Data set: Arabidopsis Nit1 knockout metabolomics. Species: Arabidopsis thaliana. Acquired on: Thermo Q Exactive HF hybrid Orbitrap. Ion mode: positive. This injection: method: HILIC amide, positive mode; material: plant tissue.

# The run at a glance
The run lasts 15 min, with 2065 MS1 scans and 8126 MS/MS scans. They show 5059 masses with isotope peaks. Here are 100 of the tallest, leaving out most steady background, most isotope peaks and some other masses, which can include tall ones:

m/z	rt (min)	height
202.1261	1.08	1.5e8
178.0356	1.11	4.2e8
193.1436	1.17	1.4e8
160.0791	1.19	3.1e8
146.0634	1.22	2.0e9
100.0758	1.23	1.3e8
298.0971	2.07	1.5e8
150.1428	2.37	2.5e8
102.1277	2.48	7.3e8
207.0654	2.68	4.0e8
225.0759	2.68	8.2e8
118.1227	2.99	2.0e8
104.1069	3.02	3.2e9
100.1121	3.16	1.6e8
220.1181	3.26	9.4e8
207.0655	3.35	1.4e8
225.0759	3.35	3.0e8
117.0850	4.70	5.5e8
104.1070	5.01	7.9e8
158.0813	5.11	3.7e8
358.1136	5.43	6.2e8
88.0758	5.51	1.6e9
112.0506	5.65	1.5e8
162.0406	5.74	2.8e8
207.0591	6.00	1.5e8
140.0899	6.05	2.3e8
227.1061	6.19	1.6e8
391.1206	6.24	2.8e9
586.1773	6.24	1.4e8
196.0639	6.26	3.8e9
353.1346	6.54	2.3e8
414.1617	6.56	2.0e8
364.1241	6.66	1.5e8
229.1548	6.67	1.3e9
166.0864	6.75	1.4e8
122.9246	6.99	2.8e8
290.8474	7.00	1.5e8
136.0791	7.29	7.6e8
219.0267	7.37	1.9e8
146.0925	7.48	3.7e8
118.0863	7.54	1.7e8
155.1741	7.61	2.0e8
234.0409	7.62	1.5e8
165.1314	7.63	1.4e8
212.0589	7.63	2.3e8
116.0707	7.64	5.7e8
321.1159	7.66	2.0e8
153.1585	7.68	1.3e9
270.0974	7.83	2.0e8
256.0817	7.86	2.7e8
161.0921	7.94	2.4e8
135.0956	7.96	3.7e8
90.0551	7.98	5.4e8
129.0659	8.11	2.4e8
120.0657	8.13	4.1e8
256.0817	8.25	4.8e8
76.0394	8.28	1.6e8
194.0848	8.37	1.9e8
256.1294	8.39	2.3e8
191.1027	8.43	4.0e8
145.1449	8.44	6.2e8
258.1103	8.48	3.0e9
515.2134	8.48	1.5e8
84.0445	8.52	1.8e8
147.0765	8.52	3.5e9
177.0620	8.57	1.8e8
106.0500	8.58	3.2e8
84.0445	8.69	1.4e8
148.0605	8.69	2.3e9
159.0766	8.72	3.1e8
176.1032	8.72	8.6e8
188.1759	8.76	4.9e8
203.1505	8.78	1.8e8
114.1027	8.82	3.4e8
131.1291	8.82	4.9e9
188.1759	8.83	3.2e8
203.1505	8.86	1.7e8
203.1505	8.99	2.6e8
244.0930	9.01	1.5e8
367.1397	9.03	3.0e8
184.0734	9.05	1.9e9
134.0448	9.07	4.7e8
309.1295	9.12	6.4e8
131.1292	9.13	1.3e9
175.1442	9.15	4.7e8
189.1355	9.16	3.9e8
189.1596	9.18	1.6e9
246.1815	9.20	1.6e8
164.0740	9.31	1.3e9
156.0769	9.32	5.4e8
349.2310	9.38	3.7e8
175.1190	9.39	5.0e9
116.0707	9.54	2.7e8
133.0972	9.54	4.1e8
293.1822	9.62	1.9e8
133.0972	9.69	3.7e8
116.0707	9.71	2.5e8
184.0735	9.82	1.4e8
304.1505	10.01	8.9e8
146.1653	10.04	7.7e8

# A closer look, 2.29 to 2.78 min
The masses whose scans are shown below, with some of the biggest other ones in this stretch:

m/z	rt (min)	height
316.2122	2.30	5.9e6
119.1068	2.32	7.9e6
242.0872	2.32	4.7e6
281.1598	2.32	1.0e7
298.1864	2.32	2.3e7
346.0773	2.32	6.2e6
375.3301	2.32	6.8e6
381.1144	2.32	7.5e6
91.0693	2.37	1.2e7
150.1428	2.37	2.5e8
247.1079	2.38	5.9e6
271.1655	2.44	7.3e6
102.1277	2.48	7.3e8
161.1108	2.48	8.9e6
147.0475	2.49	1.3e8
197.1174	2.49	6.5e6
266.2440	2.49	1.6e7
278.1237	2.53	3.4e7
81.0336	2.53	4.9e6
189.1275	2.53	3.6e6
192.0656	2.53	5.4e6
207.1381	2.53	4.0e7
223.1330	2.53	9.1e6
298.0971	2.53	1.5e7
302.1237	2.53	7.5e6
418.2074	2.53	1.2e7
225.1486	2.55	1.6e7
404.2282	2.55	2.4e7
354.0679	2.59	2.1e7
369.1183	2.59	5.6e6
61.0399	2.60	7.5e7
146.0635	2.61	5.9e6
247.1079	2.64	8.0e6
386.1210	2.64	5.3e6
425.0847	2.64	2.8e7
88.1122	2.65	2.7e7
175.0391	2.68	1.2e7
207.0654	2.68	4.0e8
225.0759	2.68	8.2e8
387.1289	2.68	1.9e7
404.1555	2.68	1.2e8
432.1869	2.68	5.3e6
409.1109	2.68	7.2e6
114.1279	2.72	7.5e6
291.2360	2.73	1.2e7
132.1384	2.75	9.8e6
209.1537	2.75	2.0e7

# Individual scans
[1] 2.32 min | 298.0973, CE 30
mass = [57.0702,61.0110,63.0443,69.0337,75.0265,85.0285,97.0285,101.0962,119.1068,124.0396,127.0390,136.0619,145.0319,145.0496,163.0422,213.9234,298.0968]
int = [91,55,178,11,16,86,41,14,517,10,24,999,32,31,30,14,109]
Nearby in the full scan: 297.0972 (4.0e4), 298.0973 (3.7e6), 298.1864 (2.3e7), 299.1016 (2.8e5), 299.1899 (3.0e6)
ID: C11H16N5O3S+; most likely C11H15N5O3S as [M+H]+. No structure assigned.
Chance of each structure for C11H15N5O3S [M+H]+: 5'-methylthioadenosine, CSCC1OC(n2cnc3c(N)ncnc32)C(O)C1O (0.22) | none of these (0.78)
Annotated peaks: 57.0702 C4H9+ | 61.0110 C2H5S+ | 63.0443 C2H7O2+ | 85.0285 C4H5O2+ | 97.0285 C5H5O2+ | 136.0619 C5H6N5+ | 298.0968 C11H16N5O3S+ (precursor)

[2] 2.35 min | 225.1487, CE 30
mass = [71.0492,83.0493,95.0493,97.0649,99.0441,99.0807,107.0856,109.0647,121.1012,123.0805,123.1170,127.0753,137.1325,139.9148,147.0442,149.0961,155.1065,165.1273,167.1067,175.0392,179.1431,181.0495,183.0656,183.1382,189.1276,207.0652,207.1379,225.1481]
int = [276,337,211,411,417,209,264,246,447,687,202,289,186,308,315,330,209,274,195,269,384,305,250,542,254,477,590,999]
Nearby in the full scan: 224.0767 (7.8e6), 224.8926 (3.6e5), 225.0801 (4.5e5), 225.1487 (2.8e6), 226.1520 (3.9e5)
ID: The ion is C13H21O3+.
Annotated peaks: 71.0492 C4H7O+ | 83.0493 C5H7O+ | 95.0493 C6H7O+ | 97.0649 C6H9O+ | 99.0441 C5H7O2+ | 99.0807 C6H11O+ | 107.0856 C8H11+ | 109.0647 C7H9O+ | 121.1012 C9H13+ | 123.0805 C8H11O+ | 123.1170 C9H15+ | 127.0753 C7H11O2+ loss of C6H10O | 137.1325 C10H17+ loss of C3H4O3 | 149.0961 C10H13O+ loss of C3H8O2 | 155.1065 C9H15O2+ loss of C4H6O | 165.1273 C11H17O+ loss of C2H4O2 | 167.1067 C10H15O2+ loss of C3H6O | 179.1431 C12H19O+ loss of CH2O2 | 183.1382 C11H19O2+ loss of C2H2O | 189.1276 C13H17O+ loss of 2 H2O | 207.1379 C13H19O2+ loss of H2O | 225.1481 C13H21O3+ (precursor)

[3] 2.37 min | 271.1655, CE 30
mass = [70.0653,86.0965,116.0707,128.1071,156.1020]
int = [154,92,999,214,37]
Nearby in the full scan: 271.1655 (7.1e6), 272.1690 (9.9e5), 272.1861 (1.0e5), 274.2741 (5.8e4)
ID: C13H23N2O4+; most likely C13H22N2O4 as [M+H]+. No structure assigned.
Chance of each structure for C13H22N2O4 [M+H]+: CC(=O)NC(CC(C)C)C(=O)N1CCCC1C(=O)O (0.10) | CCC(C)C(NC(C)=O)C(=O)N1CCCC1C(=O)O (in silico) (0.07) | none of these (0.83)
Annotated peaks: 70.0653 C4H8N+ | 86.0965 C5H12N+ | 116.0707 C5H10NO2+ | 128.1071 C7H14NO+

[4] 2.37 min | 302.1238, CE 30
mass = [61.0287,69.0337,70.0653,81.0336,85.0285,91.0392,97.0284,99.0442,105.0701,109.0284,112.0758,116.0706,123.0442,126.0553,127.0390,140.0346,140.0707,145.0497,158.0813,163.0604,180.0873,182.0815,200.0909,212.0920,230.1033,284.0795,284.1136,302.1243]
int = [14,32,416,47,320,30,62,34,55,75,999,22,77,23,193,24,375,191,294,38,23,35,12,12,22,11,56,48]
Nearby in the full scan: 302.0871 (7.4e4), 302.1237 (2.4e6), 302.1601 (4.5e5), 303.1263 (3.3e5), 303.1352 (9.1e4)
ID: The ion is C13H20NO7+.
Annotated peaks: 70.0653 C4H8N+ | 81.0336 C5H5O+ | 85.0285 C4H5O2+ | 97.0284 C5H5O2+ | 105.0701 C8H9+ | 109.0284 C6H5O2+ | 112.0758 C6H10NO+ | 123.0442 C7H7O2+ | 127.0390 C6H7O3+ | 140.0707 C7H10NO2+ | 145.0497 C6H9O4+ | 158.0813 C7H12NO3+ | 284.1136 C13H18NO6+ loss of H2O | 302.1243 C13H20NO7+ (precursor)

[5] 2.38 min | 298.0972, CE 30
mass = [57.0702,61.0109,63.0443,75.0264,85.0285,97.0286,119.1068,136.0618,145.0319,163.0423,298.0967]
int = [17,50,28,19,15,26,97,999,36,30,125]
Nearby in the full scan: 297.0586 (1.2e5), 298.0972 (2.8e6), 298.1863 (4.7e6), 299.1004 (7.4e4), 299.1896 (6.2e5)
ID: [M+H]+, C11H15N5O3S, CSCC1OC(n2cnc3c(N)ncnc32)C(O)C1O, 5'-methylthioadenosine [level 2].
Annotated peaks: 61.0109 C2H5S+ | 75.0264 C3H7S+ | 97.0286 C5H5O2+ | 136.0618 C5H6N5+ protonated adenine | 145.0319 C6H9O2S+ | 163.0423 C6H11O3S+ (*C1OC(CSC)C(O)C1O) | 298.0967 C11H16N5O3S+ (precursor)

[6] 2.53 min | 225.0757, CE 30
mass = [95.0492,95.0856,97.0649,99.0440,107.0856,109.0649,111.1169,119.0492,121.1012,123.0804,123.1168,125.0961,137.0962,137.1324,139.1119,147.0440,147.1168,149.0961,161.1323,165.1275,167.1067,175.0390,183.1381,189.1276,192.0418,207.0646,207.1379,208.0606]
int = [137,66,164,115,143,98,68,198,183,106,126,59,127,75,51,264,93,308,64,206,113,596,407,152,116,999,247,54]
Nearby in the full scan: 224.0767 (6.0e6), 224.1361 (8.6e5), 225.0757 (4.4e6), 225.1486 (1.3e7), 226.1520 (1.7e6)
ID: The ion is C11H13O5+. Possibly formed in the source.
Annotated peaks: 95.0492 C6H7O+ | 95.0856 C7H11+ | 97.0649 C6H9O+ | 99.0440 C5H7O2+ | 107.0856 C8H11+ | 109.0649 C7H9O+ | 119.0492 C8H7O+ | 123.0804 C8H11O+ | 125.0961 C8H13O+ loss of C3O4 | 137.0962 C9H13O+ loss of C2O4 | 147.0440 C9H7O2+ loss of C2H6O3 | 175.0390 C10H7O3+ | 192.0418 C10H8O4+• | 207.0646 C11H11O4+ loss of H2O

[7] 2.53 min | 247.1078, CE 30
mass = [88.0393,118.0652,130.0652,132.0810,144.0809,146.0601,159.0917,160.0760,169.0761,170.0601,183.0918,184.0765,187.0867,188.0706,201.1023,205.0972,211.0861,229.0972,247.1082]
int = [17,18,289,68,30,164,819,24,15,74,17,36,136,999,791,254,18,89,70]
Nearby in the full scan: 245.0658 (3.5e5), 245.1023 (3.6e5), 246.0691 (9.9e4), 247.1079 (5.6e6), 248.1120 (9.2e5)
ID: [M+H]+ of N-Acetyltryptophan (C13H14N2O3); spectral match. c1(CC(N=C(C)O)C(=O)O)c[nH]c2ccccc12.
Annotated peaks: 88.0393 C3H6NO2+ | 118.0652 C8H8N+ (*c1c[nH]c2ccccc12) | 130.0652 C9H8N+ indolylmethyl (quinolinium) | 132.0810 C9H10N+ (*Cc1c[nH]c2ccccc12) | 144.0809 C10H10N+ | 146.0601 C9H8NO+ | 159.0917 C10H11N2+ tryptophan immonium | 160.0760 C10H10NO+ loss of C3H5NO2 | 169.0761 C11H9N2+ loss of C2H6O3 | 170.0601 C11H8NO+ loss of C2H7NO2 | 183.0918 C12H11N2+ loss of CH2O2 + H2O | 184.0765 C12H10NO+ loss of CH5NO2 | 187.0867 C11H11N2O+ loss of C2H4O2 | 188.0706 C11H10NO2+ (*C(Cc1c[nH]c2ccccc12)C(=O)O) | 201.1023 C12H13N2O+ loss of CH2O2 | 205.0972 C11H13N2O2+ loss of C2H2O | 211.0861 C13H11N2O+ loss of 2 H2O | 229.0972 C13H13N2O2+ loss of H2O | 247.1082 C13H15N2O3+ (precursor)

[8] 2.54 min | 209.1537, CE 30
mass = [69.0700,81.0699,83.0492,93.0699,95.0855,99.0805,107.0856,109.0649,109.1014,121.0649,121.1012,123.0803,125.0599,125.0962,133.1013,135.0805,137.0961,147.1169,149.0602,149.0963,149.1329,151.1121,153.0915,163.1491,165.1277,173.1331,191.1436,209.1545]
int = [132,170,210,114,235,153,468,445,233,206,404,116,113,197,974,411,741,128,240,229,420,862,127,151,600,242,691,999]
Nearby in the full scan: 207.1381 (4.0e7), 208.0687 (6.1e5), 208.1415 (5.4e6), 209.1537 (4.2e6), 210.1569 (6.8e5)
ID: The ion is C13H21O2+.
Annotated peaks: 69.0700 C5H9+ | 81.0699 C6H9+ | 83.0492 C5H7O+ | 93.0699 C7H9+ | 95.0855 C7H11+ | 99.0805 C6H11O+ | 107.0856 C8H11+ | 109.0649 C7H9O+ | 109.1014 C8H13+ | 121.0649 C8H9O+ loss of C5H12O | 121.1012 C9H13+ loss of C4H8O2 | 123.0803 C8H11O+ loss of C5H10O | 125.0599 C7H9O2+ loss of C6H12 | 125.0962 C8H13O+ loss of C5H8O | 133.1013 C10H13+ loss of C3H8O2 | 135.0805 C9H11O+ loss of C4H10O | 137.0961 C9H13O+ loss of C4H8O | 147.1169 C11H15+ loss of C2H6O2 | 149.0963 C10H13O+ loss of C3H8O | 149.1329 C11H17+ loss of C2H4O2 | 151.1121 C10H15O+ loss of C3H6O | 153.0915 C9H13O2+ loss of C4H8 | 163.1491 C12H19+ loss of CH2O2 | 165.1277 C11H17O+ loss of C2H4O | 173.1331 C13H17+ loss of 2 H2O | 191.1436 C13H19O+ loss of H2O | 209.1545 C13H21O2+ (precursor)

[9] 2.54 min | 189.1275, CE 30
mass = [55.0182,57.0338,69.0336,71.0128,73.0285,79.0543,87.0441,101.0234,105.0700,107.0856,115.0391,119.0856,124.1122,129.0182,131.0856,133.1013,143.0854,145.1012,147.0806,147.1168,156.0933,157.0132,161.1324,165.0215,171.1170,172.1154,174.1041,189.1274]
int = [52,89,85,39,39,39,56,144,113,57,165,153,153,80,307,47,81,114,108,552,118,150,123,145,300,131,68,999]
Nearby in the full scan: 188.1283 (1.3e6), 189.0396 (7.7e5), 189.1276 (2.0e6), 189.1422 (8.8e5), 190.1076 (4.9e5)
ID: The ion is C13H17O+.
Annotated peaks: 55.0182 C3H3O+ | 57.0338 C3H5O+ | 69.0336 C4H5O+ | 79.0543 C6H7+ | 105.0700 C8H9+ loss of C5H8O | 107.0856 C8H11+ loss of C5H6O | 119.0856 C9H11+ loss of C4H6O | 131.0856 C10H11+ loss of C3H6O | 133.1013 C10H13+ loss of C3H4O | 143.0854 C11H11+ loss of C2H6O | 145.1012 C11H13+ loss of C2H4O | 147.0806 C10H11O+ loss of C3H6 | 147.1168 C11H15+ loss of C2H2O | 156.0933 C12H12+• | 161.1324 C12H17+ loss of CO | 171.1170 C13H15+ loss of H2O | 174.1041 C12H14O+• | 189.1274 C13H17O+ (precursor)

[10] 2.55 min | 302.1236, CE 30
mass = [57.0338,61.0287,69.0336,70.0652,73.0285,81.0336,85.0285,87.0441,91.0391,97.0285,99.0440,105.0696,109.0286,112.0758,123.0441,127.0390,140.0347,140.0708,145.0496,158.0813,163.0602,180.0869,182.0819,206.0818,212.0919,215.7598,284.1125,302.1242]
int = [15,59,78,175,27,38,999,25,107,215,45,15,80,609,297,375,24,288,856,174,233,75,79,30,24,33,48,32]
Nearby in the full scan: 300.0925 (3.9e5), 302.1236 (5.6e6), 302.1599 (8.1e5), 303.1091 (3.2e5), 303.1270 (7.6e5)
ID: The ion is C13H20NO7+.
Annotated peaks: 61.0287 C2H5O2+ | 69.0336 C4H5O+ | 85.0285 C4H5O2+ | 91.0391 C3H7O3+ | 97.0285 C5H5O2+ | 99.0440 C5H7O2+ | 109.0286 C6H5O2+ | 123.0441 C7H7O2+ | 127.0390 C6H7O3+ | 145.0496 C6H9O4+ | 158.0813 C7H12NO3+ | 163.0602 C6H11O5+ | 180.0869 C6H14NO5+ | 182.0819 C9H12NO3+ | 284.1125 C13H18NO6+ loss of H2O | 302.1242 C13H20NO7+ (precursor)

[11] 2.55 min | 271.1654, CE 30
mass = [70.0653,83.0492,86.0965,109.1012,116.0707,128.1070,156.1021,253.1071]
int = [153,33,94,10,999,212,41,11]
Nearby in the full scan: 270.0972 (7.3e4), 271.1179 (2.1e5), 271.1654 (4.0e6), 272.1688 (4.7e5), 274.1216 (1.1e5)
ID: C13H23N2O4+; most likely C13H22N2O4 as [M+H]+. No structure assigned.
Chance of each structure for C13H22N2O4 [M+H]+: CC(=O)NC(CC(C)C)C(=O)N1CCCC1C(=O)O (0.10) | CCC(C)C(NC(C)=O)C(=O)N1CCCC1C(=O)O (in silico) (0.07) | none of these (0.83)
Annotated peaks: 70.0653 C4H8N+ | 86.0965 C5H12N+ | 116.0707 C5H10NO2+ | 128.1070 C7H14NO+ | 156.1021 C8H14NO2+

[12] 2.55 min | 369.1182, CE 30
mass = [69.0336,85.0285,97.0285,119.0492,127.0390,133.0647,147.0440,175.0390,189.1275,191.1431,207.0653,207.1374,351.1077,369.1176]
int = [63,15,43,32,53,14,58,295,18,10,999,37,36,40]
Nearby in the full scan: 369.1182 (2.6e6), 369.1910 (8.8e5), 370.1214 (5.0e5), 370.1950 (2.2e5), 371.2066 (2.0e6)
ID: The ion is C17H21O9+.
Annotated peaks: 69.0336 C4H5O+ | 97.0285 C5H5O2+ | 127.0390 C6H7O3+ | 147.0440 C9H7O2+ | 175.0390 C10H7O3+ | 207.0653 C11H11O4+ | 369.1176 C17H21O9+ (precursor)

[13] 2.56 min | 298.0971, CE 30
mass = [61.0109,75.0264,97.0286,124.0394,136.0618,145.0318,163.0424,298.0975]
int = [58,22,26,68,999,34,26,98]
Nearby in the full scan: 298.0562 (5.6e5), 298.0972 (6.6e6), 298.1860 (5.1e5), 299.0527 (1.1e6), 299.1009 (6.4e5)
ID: C11H15N5O3S, seen as [M+H]+. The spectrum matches 5'-methylthioadenosine, c12ncnc(N)c1ncn2C1OC(CSC)C(O)C1O (MSI level 2).
Annotated peaks: 61.0109 C2H5S+ | 75.0264 C3H7S+ | 97.0286 C5H5O2+ | 136.0618 C5H6N5+ protonated adenine | 145.0318 C6H9O2S+ | 163.0424 C6H11O3S+ (*C1OC(CSC)C(O)C1O) | 298.0975 C11H16N5O3S+ (precursor)

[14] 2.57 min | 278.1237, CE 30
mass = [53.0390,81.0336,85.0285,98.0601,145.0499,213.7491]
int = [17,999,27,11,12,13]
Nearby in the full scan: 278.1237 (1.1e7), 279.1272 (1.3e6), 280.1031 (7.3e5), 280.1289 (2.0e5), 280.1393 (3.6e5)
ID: C11H20NO7+; most likely C11H16O7 as [M+NH4]+. No structure assigned.
Chance of each structure for C11H16O7 [M+NH4]+: 2-(furan-2-ylmethoxy)-6-(hydroxymethyl)oxane-3,4,5-triol, OCC1OC(OCc2ccco2)C(O)C(O)C1O (in silico) (0.19) | beta-Furfuryl-beta-glucoside, OCC1OC(OCc2ccoc2)C(O)C(O)C1O (0.06) | none of these (0.75)
Annotated peaks: 81.0336 C5H5O+

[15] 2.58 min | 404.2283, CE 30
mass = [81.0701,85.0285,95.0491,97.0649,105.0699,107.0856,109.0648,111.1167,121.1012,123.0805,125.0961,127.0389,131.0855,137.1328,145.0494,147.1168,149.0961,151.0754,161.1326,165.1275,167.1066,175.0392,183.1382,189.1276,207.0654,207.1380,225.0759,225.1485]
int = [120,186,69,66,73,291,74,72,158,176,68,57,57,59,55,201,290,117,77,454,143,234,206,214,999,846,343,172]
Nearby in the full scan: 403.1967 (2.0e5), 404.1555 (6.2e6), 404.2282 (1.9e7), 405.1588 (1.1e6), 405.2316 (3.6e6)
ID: C19H34NO8+; most likely C19H30O8 as [M+NH4]+. No structure assigned.
Annotated peaks: 81.0701 C6H9+ | 85.0285 C4H5O2+ | 95.0491 C6H7O+ | 97.0649 C6H9O+ | 105.0699 C8H9+ | 107.0856 C8H11+ | 109.0648 C7H9O+ | 111.1167 C8H15+ | 121.1012 C9H13+ | 123.0805 C8H11O+ | 125.0961 C8H13O+ | 127.0389 C6H7O3+ | 131.0855 C10H11+ | 137.1328 C10H17+ | 145.0494 C6H9O4+ | 147.1168 C11H15+ | 149.0961 C10H13O+ | 151.0754 C9H11O2+ | 161.1326 C12H17+ | 165.1275 C11H17O+ | 167.1066 C10H15O2+ | 175.0392 C10H7O3+ | 183.1382 C11H19O2+ | 189.1276 C13H17O+ | 207.0654 C11H11O4+ | 207.1380 C13H19O2+ | 225.1485 C13H21O3+

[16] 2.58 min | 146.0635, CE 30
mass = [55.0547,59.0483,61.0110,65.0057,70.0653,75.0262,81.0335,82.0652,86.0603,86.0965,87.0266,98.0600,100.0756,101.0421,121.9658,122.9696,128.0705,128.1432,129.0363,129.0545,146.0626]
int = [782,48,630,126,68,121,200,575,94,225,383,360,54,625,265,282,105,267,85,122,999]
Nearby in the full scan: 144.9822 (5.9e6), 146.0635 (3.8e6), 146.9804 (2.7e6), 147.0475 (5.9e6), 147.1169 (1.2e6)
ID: The ion is C6H12NOS+.
Annotated peaks: 55.0547 C4H7+ loss of C2H5NOS | 59.0483 C3H7O+ loss of C3H5NS | 61.0110 C2H5S+ loss of C4H7NO | 65.0057 CH5OS+ loss of C5H7N | 70.0653 C4H8N+ loss of C2H4OS | 75.0262 C3H7S+ loss of C3H5NO | 81.0335 C5H5O+ | 82.0652 C5H8N+ loss of CH4OS | 86.0603 C4H8NO+ loss of C2H4S | 86.0965 C5H12N+ loss of COS | 87.0266 C4H7S+ loss of C2H5NO | 98.0600 C5H8NO+ loss of CH4S | 100.0756 C5H10NO+ loss of CH2S | 101.0421 C5H9S+ loss of CH3NO | 129.0363 C6H9OS+ loss of NH3 | 146.0626 C6H12NOS+ (precursor)

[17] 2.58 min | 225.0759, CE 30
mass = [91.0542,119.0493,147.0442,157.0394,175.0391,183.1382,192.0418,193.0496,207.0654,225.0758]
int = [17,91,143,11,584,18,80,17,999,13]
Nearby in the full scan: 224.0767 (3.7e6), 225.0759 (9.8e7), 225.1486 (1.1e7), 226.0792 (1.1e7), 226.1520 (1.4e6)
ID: [M+H]+, C11H12O5, COc1cc(C=CC(=O)O)cc(OC)c1O, Sinapic acid [level 2].
Annotated peaks: 91.0542 C7H7+ benzyl/tropylium | 119.0493 C8H7O+ | 147.0442 C9H7O2+ coumaroyl acylium | 175.0391 C10H7O3+ | 207.0654 C11H11O4+ loss of H2O | 225.0758 C11H13O5+ (precursor)

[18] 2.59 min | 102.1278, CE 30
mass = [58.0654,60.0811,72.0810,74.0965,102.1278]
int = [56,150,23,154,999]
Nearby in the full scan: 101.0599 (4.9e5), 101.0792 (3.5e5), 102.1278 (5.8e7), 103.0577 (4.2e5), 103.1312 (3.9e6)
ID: The ion is C6H16N+. Class: Organonitrogen compounds.
Annotated peaks: 58.0654 C3H8N+ loss of C3H8 | 60.0811 C3H10N+ loss of C3H6 | 72.0810 C4H10N+ loss of C2H6 | 74.0965 C4H12N+ loss of C2H4 | 102.1278 C6H16N+ (precursor)

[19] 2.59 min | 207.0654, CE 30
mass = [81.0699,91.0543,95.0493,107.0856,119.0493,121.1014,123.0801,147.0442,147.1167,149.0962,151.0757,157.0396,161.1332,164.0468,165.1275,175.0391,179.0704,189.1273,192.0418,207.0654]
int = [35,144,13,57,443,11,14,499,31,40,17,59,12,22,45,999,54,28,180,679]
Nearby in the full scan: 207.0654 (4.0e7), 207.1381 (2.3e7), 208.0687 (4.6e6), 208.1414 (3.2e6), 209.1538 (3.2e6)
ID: Comes out with scan 17, and the two masses fit one molecule, C11H12O5, as [M+H]+ there and [M+H-H2O]+ here. The ion is then C11H11O4+.
Annotated peaks: 91.0543 C7H7+ | 107.0856 C8H11+ loss of C3O4 | 119.0493 C8H7O+ loss of C3H4O3 | 147.0442 C9H7O2+ loss of C2H4O2 | 175.0391 C10H7O3+ loss of CH4O | 179.0704 C10H11O3+ loss of CO | 192.0418 C10H8O4+• | 207.0654 C11H11O4+ (precursor)

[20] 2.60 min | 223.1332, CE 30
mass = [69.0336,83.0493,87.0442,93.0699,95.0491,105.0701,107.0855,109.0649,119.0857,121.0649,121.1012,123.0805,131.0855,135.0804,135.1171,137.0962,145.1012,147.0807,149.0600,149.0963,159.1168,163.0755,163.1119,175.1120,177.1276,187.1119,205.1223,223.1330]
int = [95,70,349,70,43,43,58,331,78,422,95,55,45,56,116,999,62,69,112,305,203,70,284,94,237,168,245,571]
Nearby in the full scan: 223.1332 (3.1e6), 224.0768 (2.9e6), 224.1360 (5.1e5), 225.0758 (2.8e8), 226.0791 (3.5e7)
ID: Level 3: related to the [M+H-H2O]+ ion of 2-(6-hydroxy-6-methyloctyl)-2H-furan-5-one, CCC(C)(O)CCCCCC1C=CC(=O)O1, with +O -H2 (+13.9793 Da). Ion formula C13H19O3+. The scaffold is a hypothesis.
Annotated peaks: 69.0336 C4H5O+ | 83.0493 C5H7O+ | 93.0699 C7H9+ | 95.0491 C6H7O+ | 105.0701 C8H9+ | 107.0855 C8H11+ | 109.0649 C7H9O+ | 119.0857 C9H11+ | 121.0649 C8H9O+ | 121.1012 C9H13+ | 123.0805 C8H11O+ | 131.0855 C10H11+ loss of C3H8O3 | 135.0804 C9H11O+ loss of C4H8O2 | 135.1171 C10H15+ loss of C3H4O3 | 137.0962 C9H13O+ loss of C4H6O2 | 145.1012 C11H13+ loss of C2H6O3 | 147.0807 C10H11O+ loss of C3H8O2 | 149.0600 C9H9O2+ loss of C4H10O | 149.0963 C10H13O+ loss of C3H6O2 | 163.0755 C10H11O2+ loss of C3H8O | 163.1119 C11H15O+ loss of C2H4O2 | 177.1276 C12H17O+ loss of CH2O2 | 187.1119 C13H15O+ loss of 2 H2O | 205.1223 C13H17O2+ loss of H2O | 223.1330 C13H19O3+ (precursor)

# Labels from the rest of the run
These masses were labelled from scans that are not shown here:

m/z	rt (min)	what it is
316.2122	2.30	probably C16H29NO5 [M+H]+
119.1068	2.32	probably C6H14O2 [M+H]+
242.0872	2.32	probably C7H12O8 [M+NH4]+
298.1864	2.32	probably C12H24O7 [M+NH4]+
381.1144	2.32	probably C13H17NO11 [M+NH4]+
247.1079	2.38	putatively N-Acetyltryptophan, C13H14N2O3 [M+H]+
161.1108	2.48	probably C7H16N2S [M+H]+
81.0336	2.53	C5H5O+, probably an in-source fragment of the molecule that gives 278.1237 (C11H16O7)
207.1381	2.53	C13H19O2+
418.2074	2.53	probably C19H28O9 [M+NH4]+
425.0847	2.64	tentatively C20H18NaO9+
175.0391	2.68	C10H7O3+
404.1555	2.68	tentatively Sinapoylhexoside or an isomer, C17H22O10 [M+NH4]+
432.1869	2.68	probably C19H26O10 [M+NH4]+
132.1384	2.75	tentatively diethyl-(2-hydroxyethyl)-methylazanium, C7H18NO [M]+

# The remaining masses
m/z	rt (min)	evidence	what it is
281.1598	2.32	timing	probably [M+H]+ of the molecule that gives 298.1864 (C12H24O7)
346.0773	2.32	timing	probably [M+H-H2O]+ of the molecule that gives 381.1144 (C13H17NO11)
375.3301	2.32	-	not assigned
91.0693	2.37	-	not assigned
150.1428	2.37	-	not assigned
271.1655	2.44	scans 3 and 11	probably C13H22N2O4 [M+H]+
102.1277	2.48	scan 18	C6H16N+
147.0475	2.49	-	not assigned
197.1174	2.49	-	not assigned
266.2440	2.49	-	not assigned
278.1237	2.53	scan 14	probably C11H16O7 [M+NH4]+
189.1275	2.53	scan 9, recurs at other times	C13H17O+ (perhaps background, or a peak's tail)
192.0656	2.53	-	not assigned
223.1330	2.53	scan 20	C13H19O3+
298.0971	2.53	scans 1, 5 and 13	putatively 5'-methylthioadenosine, C11H15N5O3S [M+H]+
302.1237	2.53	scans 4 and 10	C13H20NO7+
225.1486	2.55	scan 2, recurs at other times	C13H21O3+ (perhaps background, or a peak's tail)
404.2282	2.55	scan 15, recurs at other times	probably C19H30O8 [M+NH4]+ (perhaps background, or a peak's tail)
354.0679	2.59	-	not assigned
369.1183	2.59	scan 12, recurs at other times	C17H21O9+ (perhaps background, or a peak's tail)
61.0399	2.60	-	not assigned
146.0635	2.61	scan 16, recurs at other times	C6H12NOS+ (perhaps background, or a peak's tail)
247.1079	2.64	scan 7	putatively N-Acetyltryptophan, C13H14N2O3 [M+H]+
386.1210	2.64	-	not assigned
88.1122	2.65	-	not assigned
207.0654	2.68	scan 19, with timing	probably [M+H-H2O]+ of the molecule that gives 225.0759 (putatively Sinapic acid)
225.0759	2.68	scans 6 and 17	putatively Sinapic acid, C11H12O5 [M+H]+
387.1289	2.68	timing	probably [M+H]+ of the molecule that gives 404.1555 (tentatively Sinapoylhexoside or an isomer)
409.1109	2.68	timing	probably [M+Na]+ of the molecule that gives 404.1555 (tentatively Sinapoylhexoside or an isomer)
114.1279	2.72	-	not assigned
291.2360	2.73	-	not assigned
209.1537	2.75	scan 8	C13H21O2+

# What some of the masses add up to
- At 2.32 min, 2 masses probably come from one molecule, C12H24O7: 298.1864 [M+NH4]+ and 281.1598 [M+H]+.
- At 2.32 min, 2 masses probably come from one molecule, C13H17NO11: 381.1144 [M+NH4]+ and 346.0773 [M+H-H2O]+.
- At 2.53 min, 2 masses probably come from one molecule, C11H16O7: 278.1237 [M+NH4]+ and 81.0336 fragment.
- At 2.68 min, 2 masses probably come from one molecule, putatively Sinapic acid (C11H12O5): 225.0759 [M+H]+ and 207.0654 [M+H-H2O]+.
- At 2.68 min, 3 masses probably come from one molecule, tentatively Sinapoylhexoside or an isomer (C17H22O10): 404.1555 [M+NH4]+, 387.1289 [M+H]+ and 409.1109 [M+Na]+.